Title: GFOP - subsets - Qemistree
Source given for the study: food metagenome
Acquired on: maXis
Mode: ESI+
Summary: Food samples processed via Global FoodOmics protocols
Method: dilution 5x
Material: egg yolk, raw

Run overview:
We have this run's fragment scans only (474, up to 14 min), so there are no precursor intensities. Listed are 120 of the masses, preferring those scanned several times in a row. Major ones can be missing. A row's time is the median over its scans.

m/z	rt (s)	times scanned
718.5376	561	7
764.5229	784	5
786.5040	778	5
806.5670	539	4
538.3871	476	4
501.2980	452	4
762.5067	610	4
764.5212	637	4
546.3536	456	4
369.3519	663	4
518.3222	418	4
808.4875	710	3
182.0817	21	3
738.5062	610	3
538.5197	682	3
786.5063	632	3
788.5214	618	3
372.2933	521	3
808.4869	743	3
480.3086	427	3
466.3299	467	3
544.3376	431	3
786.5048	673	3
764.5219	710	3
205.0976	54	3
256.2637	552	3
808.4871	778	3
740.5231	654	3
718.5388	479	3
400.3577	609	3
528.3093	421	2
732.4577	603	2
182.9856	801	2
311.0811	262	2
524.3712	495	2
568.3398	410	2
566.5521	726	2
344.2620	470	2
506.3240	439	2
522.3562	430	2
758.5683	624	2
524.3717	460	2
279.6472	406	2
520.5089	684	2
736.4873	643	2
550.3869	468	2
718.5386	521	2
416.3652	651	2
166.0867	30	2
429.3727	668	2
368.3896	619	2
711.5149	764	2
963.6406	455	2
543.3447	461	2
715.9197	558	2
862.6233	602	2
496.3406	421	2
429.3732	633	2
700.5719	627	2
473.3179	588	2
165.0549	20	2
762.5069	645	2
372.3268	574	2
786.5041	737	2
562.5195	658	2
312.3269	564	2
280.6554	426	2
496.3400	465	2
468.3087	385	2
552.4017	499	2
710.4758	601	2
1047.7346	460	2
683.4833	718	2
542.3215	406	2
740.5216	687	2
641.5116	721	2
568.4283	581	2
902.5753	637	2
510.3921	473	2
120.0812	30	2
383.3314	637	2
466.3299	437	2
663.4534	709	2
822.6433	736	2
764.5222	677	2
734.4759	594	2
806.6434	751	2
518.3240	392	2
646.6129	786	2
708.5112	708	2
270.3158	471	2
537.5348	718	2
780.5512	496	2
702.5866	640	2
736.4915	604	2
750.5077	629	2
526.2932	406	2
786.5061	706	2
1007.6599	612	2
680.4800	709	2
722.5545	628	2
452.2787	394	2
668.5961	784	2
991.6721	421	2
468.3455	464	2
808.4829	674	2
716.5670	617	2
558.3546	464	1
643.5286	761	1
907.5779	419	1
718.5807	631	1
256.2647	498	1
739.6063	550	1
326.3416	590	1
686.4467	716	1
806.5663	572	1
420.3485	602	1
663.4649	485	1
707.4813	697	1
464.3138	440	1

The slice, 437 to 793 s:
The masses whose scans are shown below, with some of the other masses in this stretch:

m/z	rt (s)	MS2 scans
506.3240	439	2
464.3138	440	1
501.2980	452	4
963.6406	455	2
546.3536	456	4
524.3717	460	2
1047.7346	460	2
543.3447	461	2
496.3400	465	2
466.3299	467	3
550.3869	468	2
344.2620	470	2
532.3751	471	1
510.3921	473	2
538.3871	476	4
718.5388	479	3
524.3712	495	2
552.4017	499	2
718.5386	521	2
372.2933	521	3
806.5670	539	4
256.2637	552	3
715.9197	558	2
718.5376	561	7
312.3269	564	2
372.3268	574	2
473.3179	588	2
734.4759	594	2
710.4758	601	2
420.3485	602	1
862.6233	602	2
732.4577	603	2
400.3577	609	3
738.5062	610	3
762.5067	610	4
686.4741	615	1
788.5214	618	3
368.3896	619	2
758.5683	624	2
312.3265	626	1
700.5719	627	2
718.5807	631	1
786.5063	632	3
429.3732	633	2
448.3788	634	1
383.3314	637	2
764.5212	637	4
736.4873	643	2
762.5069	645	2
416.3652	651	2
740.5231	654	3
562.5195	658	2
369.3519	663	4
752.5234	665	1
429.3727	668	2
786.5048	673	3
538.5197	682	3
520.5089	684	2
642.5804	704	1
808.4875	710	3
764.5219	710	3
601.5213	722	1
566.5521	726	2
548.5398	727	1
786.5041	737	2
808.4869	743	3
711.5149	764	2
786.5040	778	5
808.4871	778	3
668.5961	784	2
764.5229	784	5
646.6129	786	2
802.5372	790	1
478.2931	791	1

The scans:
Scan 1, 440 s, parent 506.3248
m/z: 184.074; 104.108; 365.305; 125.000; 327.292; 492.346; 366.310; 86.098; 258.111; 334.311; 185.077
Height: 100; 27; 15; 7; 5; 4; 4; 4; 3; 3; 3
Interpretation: Ion formula C25H49NO7P+; adduct and structure open.
Peaks:
104.108 C5H14NO+
125.000 C2H6O4P+
184.074 C5H15NO4P+
327.292 C20H39O3+ (loss of C5H10NO4P)
365.305 C23H41O3+ (loss of C2H8NO4P)

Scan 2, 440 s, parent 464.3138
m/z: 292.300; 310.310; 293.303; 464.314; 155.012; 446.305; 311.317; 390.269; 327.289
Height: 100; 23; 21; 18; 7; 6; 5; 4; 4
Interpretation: Ion C23H47NO6P+, likely [M+H]+ of C23H46NO6P; structure open.
Structure candidates for C23H46NO6P [M+H]+, most likely first:
CCCCCC=CCC=CCCCCCCCCNCCOP(=O)(O)OCC(O)CO (in silico): 0.14
none of these: 0.86
Peaks:
155.012 C3H8O5P+
292.300 C20H38N+ (loss of C3H9O6P)
327.289 C20H39O3+ (loss of C3H8NO3P)
446.305 C23H45NO5P+ (loss of H2O)
464.314 C23H47NO6P+ (precursor)

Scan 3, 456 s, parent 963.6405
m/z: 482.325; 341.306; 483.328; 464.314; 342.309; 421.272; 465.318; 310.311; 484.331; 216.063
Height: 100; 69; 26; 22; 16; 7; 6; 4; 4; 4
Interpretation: Ion formula C46H97N2O14P2+; adduct and structure open. Class: Glycerophospholipids.
Peaks:
216.063 C5H15NO6P+
310.311 C20H40NO+
341.306 C21H41O3+
464.314 C23H47NO6P+
482.325 C23H49NO7P+

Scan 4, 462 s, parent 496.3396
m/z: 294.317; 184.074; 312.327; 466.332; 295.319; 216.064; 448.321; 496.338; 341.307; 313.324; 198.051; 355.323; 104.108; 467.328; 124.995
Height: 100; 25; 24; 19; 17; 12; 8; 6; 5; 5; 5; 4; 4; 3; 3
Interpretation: Ion formula C24H51NO7P+; adduct and structure open.
Peaks:
104.108 C5H14NO+
184.074 C5H15NO4P+
216.064 C5H15NO6P+
294.317 C20H40N+
312.327 C20H42NO+ (loss of C4H9O6P)
341.307 C21H41O3+ (loss of C3H10NO4P)
355.323 C22H43O3+ (loss of C2H8NO4P)
448.321 C23H47NO5P+ (loss of CH4O2)
466.332 C23H49NO6P+ (loss of CH2O)
496.338 C24H51NO7P+ (precursor)

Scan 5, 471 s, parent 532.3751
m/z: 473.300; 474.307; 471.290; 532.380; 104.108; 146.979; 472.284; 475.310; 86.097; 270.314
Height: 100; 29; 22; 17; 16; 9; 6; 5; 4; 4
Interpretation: Level 3: C26H56NO6P | [M+Na]+ | LPC O-18:0 or isomer. The spectrum gives chain length, not branching or attachment site.
Peaks:
86.097 C5H12N+
104.108 C5H14NO+
473.300 C23H47NaO6P+ (loss of C3H9N)
532.380 C26H56NNaO6P+ (precursor)

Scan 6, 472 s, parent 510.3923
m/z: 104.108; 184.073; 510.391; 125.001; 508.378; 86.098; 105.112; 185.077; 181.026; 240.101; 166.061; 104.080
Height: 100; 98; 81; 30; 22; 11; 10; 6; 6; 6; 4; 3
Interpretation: Appears at about the same time as scan 5, and together they fit one molecule, C26H56NO6P, as [M+Na]+ there and [M+H]+ here. C26H56NO6P, seen as [M+H]+: LPC O-18:0.
Peaks:
104.108 C5H14NO+
125.001 C2H6O4P+
181.026 C5H10O5P+
184.073 C5H15NO4P+
240.101 C8H19NO5P+
510.391 C26H57NO6P+ (precursor)

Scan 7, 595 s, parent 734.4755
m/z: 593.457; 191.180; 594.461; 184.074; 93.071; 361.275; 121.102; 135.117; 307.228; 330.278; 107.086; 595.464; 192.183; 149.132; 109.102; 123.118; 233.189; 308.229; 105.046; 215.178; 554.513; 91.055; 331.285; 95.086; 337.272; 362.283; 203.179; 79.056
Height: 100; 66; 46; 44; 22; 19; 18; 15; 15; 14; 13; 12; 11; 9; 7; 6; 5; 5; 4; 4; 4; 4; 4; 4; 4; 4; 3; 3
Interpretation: Ion formula C41H69NO8P+; adduct and structure open.
Peaks:
91.055 C7H7+
107.086 C8H11+
109.102 C8H13+
121.102 C9H13+
135.117 C10H15+
149.132 C11H17+
184.074 C5H15NO4P+
191.180 C14H23+
307.228 C19H31O3+
330.278 C22H36NO+
361.275 C23H37O3+

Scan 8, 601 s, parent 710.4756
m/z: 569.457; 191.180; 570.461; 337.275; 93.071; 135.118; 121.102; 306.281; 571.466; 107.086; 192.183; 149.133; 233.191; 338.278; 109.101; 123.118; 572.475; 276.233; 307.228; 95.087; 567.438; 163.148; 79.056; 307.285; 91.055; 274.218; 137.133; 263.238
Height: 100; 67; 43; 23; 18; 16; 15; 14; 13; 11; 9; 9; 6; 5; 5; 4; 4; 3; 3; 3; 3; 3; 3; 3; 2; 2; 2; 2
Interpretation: Level 3: PE 34:5 | C39H68NO8P | [M+H]+.
Peaks:
107.086 C8H11+
109.101 C8H13+
121.102 C9H13+
123.118 C9H15+
135.118 C10H15+
149.133 C11H17+
191.180 C14H23+
233.191 C16H25O+
306.281 C20H36NO+
337.275 C21H37O3+
569.457 C37H61O4+ (loss of C2H8NO4P)

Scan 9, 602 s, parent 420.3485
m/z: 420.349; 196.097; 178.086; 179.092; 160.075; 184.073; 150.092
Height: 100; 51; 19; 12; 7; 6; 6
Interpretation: Ranked ion formulas (unconfirmed): C26H46NO3+ 0.62. The first would be C26H45NO3 as [M+H]+. Assuming C26H46NO3+: peaks explained: 196.097 C10H14NO3+, 178.086 C10H12NO2+, 150.092 C9H12NO+.

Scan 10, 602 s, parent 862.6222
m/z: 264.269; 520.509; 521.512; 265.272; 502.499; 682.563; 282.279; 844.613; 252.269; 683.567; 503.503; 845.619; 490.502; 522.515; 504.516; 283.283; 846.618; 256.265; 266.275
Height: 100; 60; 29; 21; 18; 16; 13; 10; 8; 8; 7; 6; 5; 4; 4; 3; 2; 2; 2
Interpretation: [M+H]+ of Hex2Cer 18:1;O2/16:0, C46H87NO13; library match, given at the level the spectrum supports.
Peaks:
252.269 C17H34N+
256.265 C16H34NO+
264.269 C18H34N+
282.279 C18H36NO+
490.502 C33H64NO+
502.499 C34H64NO+
504.516 C34H66NO+
520.509 C34H66NO2+
682.563 C40H76NO7+ (loss of C6H12O6)
844.613 C46H86NO12+ (loss of H2O)

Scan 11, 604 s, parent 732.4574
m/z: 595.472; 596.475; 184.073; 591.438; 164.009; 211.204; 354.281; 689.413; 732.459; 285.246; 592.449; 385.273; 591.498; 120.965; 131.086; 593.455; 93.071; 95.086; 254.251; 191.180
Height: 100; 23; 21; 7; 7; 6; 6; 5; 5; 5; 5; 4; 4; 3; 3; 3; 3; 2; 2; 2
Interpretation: Elutes with scan 8, and the two masses fit one molecule, C39H68NO8P, as [M+H]+ there and [M+Na]+ here. That would make the ion C39H68NNaO8P+.
Peaks:
164.009 C2H8NNaO4P+
354.281 C24H36NO+
595.472 C37H64NaO4+ (loss of C2H4NO4P)
732.459 C39H68NNaO8P+ (precursor)

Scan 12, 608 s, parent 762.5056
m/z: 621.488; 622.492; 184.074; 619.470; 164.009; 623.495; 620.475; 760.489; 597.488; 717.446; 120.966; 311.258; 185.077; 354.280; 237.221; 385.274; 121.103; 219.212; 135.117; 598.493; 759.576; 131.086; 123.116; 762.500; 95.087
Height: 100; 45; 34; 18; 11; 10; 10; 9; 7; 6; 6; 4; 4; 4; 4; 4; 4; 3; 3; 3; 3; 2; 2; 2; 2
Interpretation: Ion formula C43H73NO8P+; adduct and structure open.

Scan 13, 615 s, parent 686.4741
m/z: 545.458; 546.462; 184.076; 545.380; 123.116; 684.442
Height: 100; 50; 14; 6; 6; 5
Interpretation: Tentative composition C37H69NO8P+.
Peaks:
184.076 C12H10NO+
545.458 C35H61O4+ (loss of C2H8NO4P)

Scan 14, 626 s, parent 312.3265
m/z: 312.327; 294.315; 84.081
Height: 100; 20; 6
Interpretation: Ion C20H42NO+, likely [M+H]+ of C20H41NO; structure open.
Peaks:
84.081 C5H10N+
294.315 C20H40N+ (loss of H2O)
312.327 C20H42NO+ (precursor)

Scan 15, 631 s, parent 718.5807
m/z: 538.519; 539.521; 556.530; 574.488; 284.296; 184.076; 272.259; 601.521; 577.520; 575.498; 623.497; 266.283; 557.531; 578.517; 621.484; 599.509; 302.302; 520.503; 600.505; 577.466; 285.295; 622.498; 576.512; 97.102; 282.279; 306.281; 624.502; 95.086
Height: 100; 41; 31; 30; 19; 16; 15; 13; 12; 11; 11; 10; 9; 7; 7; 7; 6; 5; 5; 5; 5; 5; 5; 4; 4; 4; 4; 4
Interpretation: A weak lead: HexCer 34:0;O3, C40H79NO9, [M+H]+.
Peaks:
95.086 C7H11+
184.076 C12H10NO+
272.259 C16H34NO2+
282.279 C18H36NO+
284.296 C18H38NO+
306.281 C20H36NO+
538.519 C34H68NO3+ (loss of C6H12O6)
556.530 C34H70NO4+ (loss of C6H10O5)
577.466 C32H65O8+ (loss of C8H15NO)
577.520 C37H69O4+
601.521 C39H69O4+

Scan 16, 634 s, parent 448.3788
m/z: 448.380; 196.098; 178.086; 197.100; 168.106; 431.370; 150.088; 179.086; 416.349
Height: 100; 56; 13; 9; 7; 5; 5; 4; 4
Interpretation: Tentative composition C28H50NO3+. Another ion of the same compound would help confirm this.

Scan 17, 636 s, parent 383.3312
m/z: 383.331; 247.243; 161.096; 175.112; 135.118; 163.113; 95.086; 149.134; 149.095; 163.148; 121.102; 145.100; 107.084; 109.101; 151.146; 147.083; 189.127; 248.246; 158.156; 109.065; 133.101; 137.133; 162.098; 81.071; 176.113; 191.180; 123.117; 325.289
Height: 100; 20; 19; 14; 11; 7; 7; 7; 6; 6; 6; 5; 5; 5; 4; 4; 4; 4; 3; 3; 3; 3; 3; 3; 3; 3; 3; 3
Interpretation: Fragments with one fitting formula: 163.148 C12H19+, 137.133 C10H17+, 133.101 C10H13+, 123.117 C9H15+, 121.102 C9H13+, 95.086 C7H11+.

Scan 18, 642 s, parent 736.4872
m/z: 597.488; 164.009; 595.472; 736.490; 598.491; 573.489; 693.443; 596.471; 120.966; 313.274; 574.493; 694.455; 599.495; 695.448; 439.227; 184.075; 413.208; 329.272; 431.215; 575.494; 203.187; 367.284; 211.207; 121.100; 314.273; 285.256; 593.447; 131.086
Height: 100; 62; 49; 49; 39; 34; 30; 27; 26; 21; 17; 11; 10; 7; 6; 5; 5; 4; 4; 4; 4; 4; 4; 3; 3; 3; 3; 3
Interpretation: Tentative composition C39H72NNaO8P+. Another ion of the same compound would help confirm this.
Peaks:
164.009 C2H8NNaO4P+
313.274 C19H37O3+
439.227 C23H36O6P+
694.455 C37H68NaO8P+•
736.490 C39H72NNaO8P+ (precursor)

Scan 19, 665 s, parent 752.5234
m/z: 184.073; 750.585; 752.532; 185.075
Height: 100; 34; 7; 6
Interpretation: Ion C42H75NO8P+, likely [M+H]+ of C42H74NO8P; structure open. Class: Glycerophospholipids.
Peaks:
184.073 C5H15NO4P+
752.532 C42H75NO8P+ (precursor)

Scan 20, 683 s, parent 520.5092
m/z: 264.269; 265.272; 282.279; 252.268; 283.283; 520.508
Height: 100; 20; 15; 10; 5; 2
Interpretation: The fragments point to ceramide: Cer 18:1;O2/16:0, C34H67NO3, [M+H-H2O]+. Double-bond positions are not determined.
Peaks:
252.268 C17H34N+
264.269 C18H34N+
282.279 C18H36NO+
520.508 C34H66NO2+ (precursor)

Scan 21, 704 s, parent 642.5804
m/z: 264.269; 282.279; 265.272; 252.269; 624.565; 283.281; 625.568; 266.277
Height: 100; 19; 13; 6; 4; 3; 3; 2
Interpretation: Ranked ion formulas (unconfirmed): C42H76NO3+ 0.20.

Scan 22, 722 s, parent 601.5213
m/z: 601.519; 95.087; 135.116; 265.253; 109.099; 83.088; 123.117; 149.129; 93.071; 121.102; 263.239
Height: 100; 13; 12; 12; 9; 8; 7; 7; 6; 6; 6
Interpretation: Ion formula C39H69O4+; adduct and structure open.
Peaks:
93.071 C7H9+
121.102 C9H13+
123.117 C9H15+
135.116 C10H15+
263.239 C18H31O+
265.253 C18H33O+
601.519 C39H69O4+ (precursor)

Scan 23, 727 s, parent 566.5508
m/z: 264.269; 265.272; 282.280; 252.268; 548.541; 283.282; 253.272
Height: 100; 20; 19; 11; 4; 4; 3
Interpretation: The fragments point to ceramide: Cer 18:1;O2/18:0, C36H71NO3, [M+H]+.
Peaks:
252.268 C17H34N+
264.269 C18H34N+
282.280 C18H36NO+
548.541 C36H70NO2+ (loss of H2O)

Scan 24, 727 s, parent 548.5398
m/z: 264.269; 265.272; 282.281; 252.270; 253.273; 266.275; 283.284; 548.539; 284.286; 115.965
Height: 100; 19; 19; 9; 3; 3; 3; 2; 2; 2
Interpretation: Comes out with scan 23, and together they fit one molecule, C36H71NO3, as [M+H]+ there and [M+H-H2O]+ here. Cer 18:1;O2/18:0, C36H71NO3, [M+H-H2O]+; ceramide by its class-specific fragments.
Peaks:
252.270 C17H34N+
264.269 C18H34N+
282.281 C18H36NO+
548.539 C36H70NO2+ (precursor)

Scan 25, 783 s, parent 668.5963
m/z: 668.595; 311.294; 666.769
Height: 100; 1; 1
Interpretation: [M+Na]+ of Cer 42:3;O2, C42H79NO3. Another ion of the same compound would help confirm this.
Peaks:
311.294 C20H39O2+
668.595 C42H79NNaO3+ (precursor)

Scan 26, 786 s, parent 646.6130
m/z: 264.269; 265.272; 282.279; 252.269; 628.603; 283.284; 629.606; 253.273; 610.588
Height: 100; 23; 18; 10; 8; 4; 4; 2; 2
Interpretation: Appears at about the same time as scan 25, and together they fit one molecule, C42H79NO3, as [M+Na]+ there and [M+H]+ here. ceramide; Cer 18:1;O2/24:2; C42H79NO3; [M+H]+. Double-bond positions are not determined.
Peaks:
252.269 C17H34N+
264.269 C18H34N+
282.279 C18H36NO+
628.603 C42H78NO2+ (loss of H2O)

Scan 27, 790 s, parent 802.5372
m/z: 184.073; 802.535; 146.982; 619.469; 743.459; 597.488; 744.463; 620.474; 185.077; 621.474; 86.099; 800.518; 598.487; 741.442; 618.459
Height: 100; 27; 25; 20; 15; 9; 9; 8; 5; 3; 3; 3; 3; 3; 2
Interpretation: Ion formula C44H78NNaO8P+; adduct and structure open.
Peaks:
146.982 C2H5NaO4P+
744.463 C40H68NNaO8P+ (loss of C4H10)
802.535 C44H78NNaO8P+ (precursor)

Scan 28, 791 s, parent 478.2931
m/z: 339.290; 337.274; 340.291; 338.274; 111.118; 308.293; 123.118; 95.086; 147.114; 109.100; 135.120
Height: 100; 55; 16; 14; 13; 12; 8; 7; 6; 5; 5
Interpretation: Level 3: LPE 18:2 | C23H44NO7P | [M+H]+.
Peaks:
95.086 C7H11+
123.118 C9H15+
337.274 C21H37O3+ (loss of C2H8NO4P)
339.290 C21H39O3+ (loss of C2H6NO4P)

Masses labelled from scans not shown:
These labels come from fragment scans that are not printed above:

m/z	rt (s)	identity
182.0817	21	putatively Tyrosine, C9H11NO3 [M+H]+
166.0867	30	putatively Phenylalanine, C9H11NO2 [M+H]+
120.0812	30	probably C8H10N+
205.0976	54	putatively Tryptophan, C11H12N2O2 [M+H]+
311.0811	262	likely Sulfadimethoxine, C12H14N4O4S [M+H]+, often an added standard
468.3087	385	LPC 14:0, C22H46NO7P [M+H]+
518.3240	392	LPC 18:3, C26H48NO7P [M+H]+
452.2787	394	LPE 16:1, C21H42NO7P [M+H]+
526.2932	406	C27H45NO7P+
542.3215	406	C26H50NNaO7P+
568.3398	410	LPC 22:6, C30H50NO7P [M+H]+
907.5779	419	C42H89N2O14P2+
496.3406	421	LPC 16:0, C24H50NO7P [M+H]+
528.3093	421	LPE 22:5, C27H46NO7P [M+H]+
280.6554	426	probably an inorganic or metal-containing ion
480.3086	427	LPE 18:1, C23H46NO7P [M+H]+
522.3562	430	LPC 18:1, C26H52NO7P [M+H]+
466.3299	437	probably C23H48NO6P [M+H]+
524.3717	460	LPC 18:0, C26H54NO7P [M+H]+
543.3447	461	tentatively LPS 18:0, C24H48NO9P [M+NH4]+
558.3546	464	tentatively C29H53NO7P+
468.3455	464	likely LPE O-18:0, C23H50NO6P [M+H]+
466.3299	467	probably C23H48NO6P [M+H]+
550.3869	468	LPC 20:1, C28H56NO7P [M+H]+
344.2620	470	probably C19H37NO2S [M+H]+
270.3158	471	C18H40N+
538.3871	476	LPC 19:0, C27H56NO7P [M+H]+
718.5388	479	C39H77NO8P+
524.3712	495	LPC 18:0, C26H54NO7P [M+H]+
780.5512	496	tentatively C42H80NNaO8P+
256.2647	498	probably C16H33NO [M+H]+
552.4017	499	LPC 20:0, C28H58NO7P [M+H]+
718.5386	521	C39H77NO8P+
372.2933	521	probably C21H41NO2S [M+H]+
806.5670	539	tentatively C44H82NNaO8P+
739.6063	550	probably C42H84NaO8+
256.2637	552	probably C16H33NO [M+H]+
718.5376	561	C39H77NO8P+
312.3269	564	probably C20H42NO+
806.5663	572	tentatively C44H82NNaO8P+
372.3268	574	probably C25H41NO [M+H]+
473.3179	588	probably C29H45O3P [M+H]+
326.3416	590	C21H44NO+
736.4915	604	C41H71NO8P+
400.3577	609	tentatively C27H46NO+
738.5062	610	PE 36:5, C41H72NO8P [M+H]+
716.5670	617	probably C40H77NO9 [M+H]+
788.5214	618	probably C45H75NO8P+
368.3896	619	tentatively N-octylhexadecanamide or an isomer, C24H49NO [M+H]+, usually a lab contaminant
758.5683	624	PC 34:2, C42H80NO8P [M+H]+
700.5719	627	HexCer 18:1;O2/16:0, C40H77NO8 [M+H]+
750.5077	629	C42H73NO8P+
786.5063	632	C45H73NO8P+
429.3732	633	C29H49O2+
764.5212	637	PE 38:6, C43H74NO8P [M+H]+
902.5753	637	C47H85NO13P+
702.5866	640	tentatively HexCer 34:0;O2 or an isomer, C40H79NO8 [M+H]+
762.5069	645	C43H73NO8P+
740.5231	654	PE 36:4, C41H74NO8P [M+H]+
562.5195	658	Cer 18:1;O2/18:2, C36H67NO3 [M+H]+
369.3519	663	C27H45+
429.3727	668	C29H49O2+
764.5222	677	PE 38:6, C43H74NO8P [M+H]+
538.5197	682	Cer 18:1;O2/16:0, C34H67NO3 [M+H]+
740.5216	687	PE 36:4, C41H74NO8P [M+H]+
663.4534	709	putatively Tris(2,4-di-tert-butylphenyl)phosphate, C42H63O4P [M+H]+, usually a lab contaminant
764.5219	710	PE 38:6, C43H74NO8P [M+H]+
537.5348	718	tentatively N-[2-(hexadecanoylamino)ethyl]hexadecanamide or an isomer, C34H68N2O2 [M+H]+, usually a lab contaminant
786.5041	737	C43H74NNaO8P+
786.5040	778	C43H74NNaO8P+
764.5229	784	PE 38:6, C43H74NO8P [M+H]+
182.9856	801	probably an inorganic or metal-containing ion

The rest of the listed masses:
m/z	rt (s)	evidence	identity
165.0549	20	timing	probably [M+H-NH3]+ of the molecule that gives 182.0817 (putatively Tyrosine)
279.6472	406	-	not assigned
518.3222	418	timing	probably [M+Na]+ of the molecule that gives 496.3406 (LPC 16:0)
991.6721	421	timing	probably [2M+H]+ of the molecule that gives 496.3406 (LPC 16:0)
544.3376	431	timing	probably [M+Na]+ of the molecule that gives 522.3562 (LPC 18:1)
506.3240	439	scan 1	C25H49NO7P+
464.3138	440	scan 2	probably C23H46NO6P [M+H]+
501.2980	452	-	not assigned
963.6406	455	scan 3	C46H97N2O14P2+
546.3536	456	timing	probably [M+Na]+ of the molecule that gives 524.3717 (LPC 18:0)
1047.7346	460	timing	probably [2M+H]+ of the molecule that gives 524.3717 (LPC 18:0)
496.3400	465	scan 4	C24H51NO7P+
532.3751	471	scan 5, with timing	probably [M+Na]+ of the molecule that gives 510.3921 (putatively LPC O-18:0)
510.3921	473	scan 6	putatively LPC O-18:0, C26H56NO6P [M+H]+
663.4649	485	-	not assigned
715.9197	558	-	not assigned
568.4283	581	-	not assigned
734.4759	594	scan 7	C41H69NO8P+
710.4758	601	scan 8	PE 34:5, C39H68NO8P [M+H]+
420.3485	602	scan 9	not assigned
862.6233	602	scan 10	putatively Hex2Cer 18:1;O2/16:0, C46H87NO13 [M+H]+
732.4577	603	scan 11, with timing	probably [M+Na]+ of the molecule that gives 710.4758 (PE 34:5)
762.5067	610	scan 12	probably C43H73NO8P+
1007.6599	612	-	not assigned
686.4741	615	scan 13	tentatively C37H69NO8P+
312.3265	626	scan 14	probably C20H41NO [M+H]+
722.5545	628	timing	probably [M+Na]+ of the molecule that gives 700.5719 (HexCer 18:1;O2/16:0)
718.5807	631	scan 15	tentatively HexCer 34:0;O3, C40H79NO9 [M+H]+
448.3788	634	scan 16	tentatively C28H50NO3+
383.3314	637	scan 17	not assigned
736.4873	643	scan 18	tentatively C39H72NNaO8P+
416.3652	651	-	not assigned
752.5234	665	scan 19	probably C42H74NO8P [M+H]+
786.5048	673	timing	probably [M+Na]+ of the molecule that gives 764.5222 (PE 38:6)
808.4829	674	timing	probably [M+2Na-H]+ of the molecule that gives 764.5222 (PE 38:6)
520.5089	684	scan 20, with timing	probably [M+H-H2O]+ of the molecule that gives 538.5197 (Cer 18:1;O2/16:0)
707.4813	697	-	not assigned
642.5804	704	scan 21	not assigned
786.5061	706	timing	probably [M+Na]+ of the molecule that gives 764.5219 (PE 38:6)
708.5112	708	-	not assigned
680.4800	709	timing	probably [M+NH4]+ of the molecule that gives 663.4534 (putatively Tris(2,4-di-tert-butylphenyl)phosphate), usually a lab contaminant
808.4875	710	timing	probably [M+2Na-H]+ of the molecule that gives 764.5219 (PE 38:6)
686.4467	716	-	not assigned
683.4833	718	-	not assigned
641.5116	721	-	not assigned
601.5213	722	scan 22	C39H69O4+
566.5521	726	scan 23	Cer 18:1;O2/18:0, C36H71NO3 [M+H]+
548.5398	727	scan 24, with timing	probably [M+H-H2O]+ of the molecule that gives 566.5521 (Cer 18:1;O2/18:0)
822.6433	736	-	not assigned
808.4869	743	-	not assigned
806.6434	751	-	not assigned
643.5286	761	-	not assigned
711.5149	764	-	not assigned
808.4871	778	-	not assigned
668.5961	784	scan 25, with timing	probably [M+Na]+ of the molecule that gives 646.6129 (Cer 18:1;O2/24:2)
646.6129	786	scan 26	Cer 18:1;O2/24:2, C42H79NO3 [M+H]+
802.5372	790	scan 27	C44H78NNaO8P+
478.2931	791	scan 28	LPE 18:2, C23H44NO7P [M+H]+

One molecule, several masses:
- At 21 s, 2 masses probably come from one molecule, putatively Tyrosine (C9H11NO3): 182.0817 [M+H]+ and 165.0549 [M+H-NH3]+.
- At 421 s, 3 masses probably come from one molecule, LPC 16:0 (C24H50NO7P): 496.3406 [M+H]+, 518.3222 [M+Na]+ and 991.6721 [2M+H]+.
- At 430 s, 2 masses probably come from one molecule, LPC 18:1 (C26H52NO7P): 522.3562 [M+H]+ and 544.3376 [M+Na]+.
- At 460 s, 3 masses probably come from one molecule, LPC 18:0 (C26H54NO7P): 524.3717 [M+H]+, 546.3536 [M+Na]+ and 1047.7346 [2M+H]+.
- At 473 s, 2 masses probably come from one molecule, putatively LPC O-18:0 (C26H56NO6P): 510.3921 [M+H]+ and 532.3751 [M+Na]+.
- At 601 s, 2 masses probably come from one molecule, PE 34:5 (C39H68NO8P): 710.4758 [M+H]+ and 732.4577 [M+Na]+.
- At 627 s, 2 masses probably come from one molecule, HexCer 18:1;O2/16:0 (C40H77NO8): 700.5719 [M+H]+ and 722.5545 [M+Na]+.
- At 677 s, 3 masses probably come from one molecule, PE 38:6 (C43H74NO8P): 764.5222 [M+H]+, 786.5048 [M+Na]+ and 808.4829 [M+2Na-H]+.
- At 682 s, 2 masses probably come from one molecule, Cer 18:1;O2/16:0 (C34H67NO3): 538.5197 [M+H]+ and 520.5089 [M+H-H2O]+.
- At 709 s, 2 masses probably come from one molecule, putatively Tris(2,4-di-tert-butylphenyl)phosphate (C42H63O4P), usually a lab contaminant: 663.4534 [M+H]+ and 680.4800 [M+NH4]+.
- At 710 s, 3 masses probably come from one molecule, PE 38:6 (C43H74NO8P): 764.5219 [M+H]+, 786.5061 [M+Na]+ and 808.4875 [M+2Na-H]+.
- At 726 s, 2 masses probably come from one molecule, Cer 18:1;O2/18:0 (C36H71NO3): 566.5521 [M+H]+ and 548.5398 [M+H-H2O]+.
- At 786 s, 2 masses probably come from one molecule, Cer 18:1;O2/24:2 (C42H79NO3): 646.6129 [M+H]+ and 668.5961 [M+Na]+.